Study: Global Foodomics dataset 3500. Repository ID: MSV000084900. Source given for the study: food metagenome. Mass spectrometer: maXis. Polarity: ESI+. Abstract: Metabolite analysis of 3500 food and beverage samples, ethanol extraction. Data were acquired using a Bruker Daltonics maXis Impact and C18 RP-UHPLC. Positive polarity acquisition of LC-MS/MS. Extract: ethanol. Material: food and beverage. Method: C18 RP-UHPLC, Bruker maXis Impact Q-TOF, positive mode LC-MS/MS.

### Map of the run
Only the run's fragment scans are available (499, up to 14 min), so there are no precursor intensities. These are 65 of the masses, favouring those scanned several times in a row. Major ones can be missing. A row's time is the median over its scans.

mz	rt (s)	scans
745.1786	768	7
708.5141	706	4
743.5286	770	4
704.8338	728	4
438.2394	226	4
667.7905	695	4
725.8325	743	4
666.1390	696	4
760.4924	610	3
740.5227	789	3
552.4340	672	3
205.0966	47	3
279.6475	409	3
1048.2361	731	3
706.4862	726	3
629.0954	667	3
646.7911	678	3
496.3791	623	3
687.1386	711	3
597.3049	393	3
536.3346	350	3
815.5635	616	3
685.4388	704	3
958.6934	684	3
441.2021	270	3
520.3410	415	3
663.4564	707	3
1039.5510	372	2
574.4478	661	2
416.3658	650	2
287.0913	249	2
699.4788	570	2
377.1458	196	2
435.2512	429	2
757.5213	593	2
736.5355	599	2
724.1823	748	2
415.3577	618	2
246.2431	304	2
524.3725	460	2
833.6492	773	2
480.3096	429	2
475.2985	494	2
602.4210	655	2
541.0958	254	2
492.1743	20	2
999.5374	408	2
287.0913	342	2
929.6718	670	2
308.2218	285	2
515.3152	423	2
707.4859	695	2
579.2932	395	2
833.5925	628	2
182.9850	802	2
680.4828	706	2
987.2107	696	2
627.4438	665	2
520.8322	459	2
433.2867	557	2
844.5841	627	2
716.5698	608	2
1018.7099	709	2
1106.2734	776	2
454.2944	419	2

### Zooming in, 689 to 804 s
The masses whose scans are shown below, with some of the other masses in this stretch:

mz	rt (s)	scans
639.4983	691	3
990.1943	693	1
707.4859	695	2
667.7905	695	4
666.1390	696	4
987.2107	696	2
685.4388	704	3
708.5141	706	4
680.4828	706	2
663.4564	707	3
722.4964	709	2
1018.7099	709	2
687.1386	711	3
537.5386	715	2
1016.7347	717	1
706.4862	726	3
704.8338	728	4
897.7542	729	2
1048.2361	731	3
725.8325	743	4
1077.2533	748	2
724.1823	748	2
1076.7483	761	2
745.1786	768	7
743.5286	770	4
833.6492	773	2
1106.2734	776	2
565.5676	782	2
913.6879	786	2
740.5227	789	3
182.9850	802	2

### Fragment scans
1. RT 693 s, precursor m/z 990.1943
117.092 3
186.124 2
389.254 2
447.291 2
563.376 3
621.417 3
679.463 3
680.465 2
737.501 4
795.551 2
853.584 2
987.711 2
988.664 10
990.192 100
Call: Fragments with one fitting formula: 117.092 C6H13O2+.

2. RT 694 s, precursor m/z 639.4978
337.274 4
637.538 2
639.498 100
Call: Likely formula C41H66O5 ([M+H]+, ion C41H67O5+). Class: Glycerolipids. This scan alone may not settle the call.
Assigned peaks:
- 639.498 precursor
- 337.274 C21H37O3+

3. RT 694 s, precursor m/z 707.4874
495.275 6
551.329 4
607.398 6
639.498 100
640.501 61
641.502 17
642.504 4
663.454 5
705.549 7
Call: Best ion formula, uncertain: C42H68NaO7+. Another ion of the same compound would help confirm this.
Assigned peaks:
- 663.454 C40H64NaO6+ (loss of C2H4O)
- 640.501 C41H68O5+•
- 607.398 C36H56NaO6+
- 495.275 C28H40NaO6+

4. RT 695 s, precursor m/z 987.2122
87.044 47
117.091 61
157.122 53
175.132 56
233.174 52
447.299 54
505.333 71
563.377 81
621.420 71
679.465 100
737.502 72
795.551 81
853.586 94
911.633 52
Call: Fragments with one fitting formula: 87.044 C4H7O2+.

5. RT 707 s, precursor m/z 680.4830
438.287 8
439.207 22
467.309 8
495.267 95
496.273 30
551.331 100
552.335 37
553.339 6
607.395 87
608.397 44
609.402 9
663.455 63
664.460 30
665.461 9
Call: [M+NH4]+ of C42H63O4P, probably Tris(2,4-di-tert-butylphenyl)phosphate, CC(C)(C)c1ccc(OP(=O)(Oc2ccc(C(C)(C)C)cc2C(C)(C)C)Oc2ccc(C(C)(C)C)cc2C(C)(C)C)c(C(C)(C)C)c1. Class: Organic phosphoric acids and derivatives.
Assigned peaks:
- 663.455 C42H64O4P+ (loss of NH3)
- 608.397 C38H57O4P+•
- 607.395 C38H56O4P+ (loss of C4H11N)
- 551.331 C34H48O4P+
- 495.267 C30H40O4P+
- 439.207 C26H32O4P+
Candidates for C42H63O4P [M+NH4]+, with the chance of each:
- Tris(2,4-di-tert-butylphenyl)phosphate, CC(C)(C)c1ccc(OP(=O)(Oc2ccc(C(C)(C)C)cc2C(C)(C)C)Oc2ccc(C(C)(C)C)cc2C(C)(C)C)c(C(C)(C)C)c1 0.82
- none of these 0.18

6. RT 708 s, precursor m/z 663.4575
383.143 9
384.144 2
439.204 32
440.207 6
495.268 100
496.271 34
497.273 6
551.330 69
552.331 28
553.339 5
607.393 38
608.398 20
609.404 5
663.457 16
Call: Elutes with scan 5, and the two masses fit one molecule, C42H63O4P, as [M+NH4]+ there and [M+H]+ here. [M+H]+, C42H63O4P, CC(C)(C)c1ccc(OP(=O)(Oc2ccc(C(C)(C)C)cc2C(C)(C)C)Oc2ccc(C(C)(C)C)cc2C(C)(C)C)c(C(C)(C)C)c1, Tris(2,4-di-tert-butylphenyl)phosphate [level 2]. Class: Organic phosphoric acids and derivatives.
Assigned peaks:
- 663.457 precursor
- 608.398 C38H57O4P+•
- 607.393 C38H56O4P+ (loss of C4H8)
- 551.330 C34H48O4P+
- 495.268 C30H40O4P+
- 439.204 C26H32O4P+
- 383.143 C22H24O4P+

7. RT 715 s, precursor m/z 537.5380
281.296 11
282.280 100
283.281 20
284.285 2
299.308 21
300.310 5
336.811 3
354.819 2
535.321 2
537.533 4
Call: Tentatively N-[2-(hexadecanoylamino)ethyl]hexadecanamide, CCCCCCCCCCCCCCCC(=O)NCCNC(=O)CCCCCCCCCCCCCCC or a related isomer (C34H68N2O2, [M+H]+). Class: Fatty Acyls.
Assigned peaks:
- 537.533 precursor
- 299.308 C18H39N2O+
- 282.280 C18H36NO+
- 281.296 C18H37N2+

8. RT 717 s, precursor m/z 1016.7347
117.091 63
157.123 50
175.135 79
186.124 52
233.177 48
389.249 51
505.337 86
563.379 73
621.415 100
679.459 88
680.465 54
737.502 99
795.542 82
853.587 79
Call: Not annotated.

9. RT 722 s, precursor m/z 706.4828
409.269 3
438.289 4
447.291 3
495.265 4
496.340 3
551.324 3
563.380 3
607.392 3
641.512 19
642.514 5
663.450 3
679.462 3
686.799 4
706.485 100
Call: Best ion formula, uncertain: C40H69NO7P+. This scan alone may not settle the call.

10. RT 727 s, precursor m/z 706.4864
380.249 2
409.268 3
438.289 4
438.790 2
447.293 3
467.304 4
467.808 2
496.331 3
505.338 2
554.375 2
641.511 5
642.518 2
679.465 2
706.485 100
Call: Best ion formula, uncertain: C40H69NO7P+. This scan alone may not settle the call.
Assigned peaks:
- 706.485 precursor
- 679.465 C39H68O7P+ (loss of HCN)
- 447.293 C26H42NO3P+•
- 438.289 C25H43O4P+•
- 409.268 C20H42O6P+

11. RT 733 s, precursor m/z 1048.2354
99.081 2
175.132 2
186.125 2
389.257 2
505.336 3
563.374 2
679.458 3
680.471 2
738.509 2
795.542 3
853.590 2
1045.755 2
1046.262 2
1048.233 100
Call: Fragments with one fitting formula: 99.081 C6H11O+.

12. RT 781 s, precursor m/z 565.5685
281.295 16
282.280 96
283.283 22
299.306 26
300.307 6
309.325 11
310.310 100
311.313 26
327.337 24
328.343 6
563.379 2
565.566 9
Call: Tentatively N-[2-(hexadecanoylamino)ethyl]octadecanamide, CCCCCCCCCCCCCCCCCC(=O)NCCNC(=O)CCCCCCCCCCCCCCC or a related isomer (C36H72N2O2, [M+H]+). Class: Fatty Acyls.
Assigned peaks:
- 565.566 precursor
- 327.337 C20H43N2O+
- 310.310 C20H40NO+
- 309.325 C20H41N2+
- 299.306 C18H39N2O+
- 282.280 C18H36NO+
- 281.295 C18H37N2+

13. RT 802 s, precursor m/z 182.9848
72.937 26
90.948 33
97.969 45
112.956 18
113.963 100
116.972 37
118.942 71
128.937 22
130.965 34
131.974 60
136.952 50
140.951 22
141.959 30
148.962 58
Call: Reads as inorganic or metal-containing ion.

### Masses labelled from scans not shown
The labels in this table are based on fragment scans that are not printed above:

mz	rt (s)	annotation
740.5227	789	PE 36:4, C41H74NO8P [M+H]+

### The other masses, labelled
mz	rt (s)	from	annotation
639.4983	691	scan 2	probably C41H66O5 [M+H]+
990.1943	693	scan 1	unknown
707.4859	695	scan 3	tentatively C42H68NaO7+
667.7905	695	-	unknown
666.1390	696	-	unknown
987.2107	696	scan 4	unknown
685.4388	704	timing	probably [M+Na]+ of the molecule that gives 663.4564 (putatively Tris(2,4-di-tert-butylphenyl)phosphate), usually a lab contaminant
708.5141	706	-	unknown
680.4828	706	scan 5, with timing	probably [M+NH4]+ of the molecule that gives 663.4564 (putatively Tris(2,4-di-tert-butylphenyl)phosphate), usually a lab contaminant
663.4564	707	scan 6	putatively Tris(2,4-di-tert-butylphenyl)phosphate, C42H63O4P [M+H]+, usually a lab contaminant
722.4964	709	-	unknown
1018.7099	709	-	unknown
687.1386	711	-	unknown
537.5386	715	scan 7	tentatively N-[2-(hexadecanoylamino)ethyl]hexadecanamide or an isomer, C34H68N2O2 [M+H]+, usually a lab contaminant
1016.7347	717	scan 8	unknown
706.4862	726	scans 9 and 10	tentatively C40H69NO7P+
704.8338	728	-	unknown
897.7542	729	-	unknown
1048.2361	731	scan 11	unknown
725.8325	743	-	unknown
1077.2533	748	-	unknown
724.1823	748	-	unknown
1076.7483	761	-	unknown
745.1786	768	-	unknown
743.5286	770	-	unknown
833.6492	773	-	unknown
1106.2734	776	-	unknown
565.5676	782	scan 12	tentatively N-[2-(hexadecanoylamino)ethyl]octadecanamide or an isomer, C36H72N2O2 [M+H]+, usually a lab contaminant
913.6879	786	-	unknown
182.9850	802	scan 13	probably an inorganic or metal-containing ion

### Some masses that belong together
- At 707 s, 3 masses probably come from one molecule, putatively Tris(2,4-di-tert-butylphenyl)phosphate (C42H63O4P), usually a lab contaminant: 663.4564 [M+H]+, 685.4388 [M+Na]+ and 680.4828 [M+NH4]+.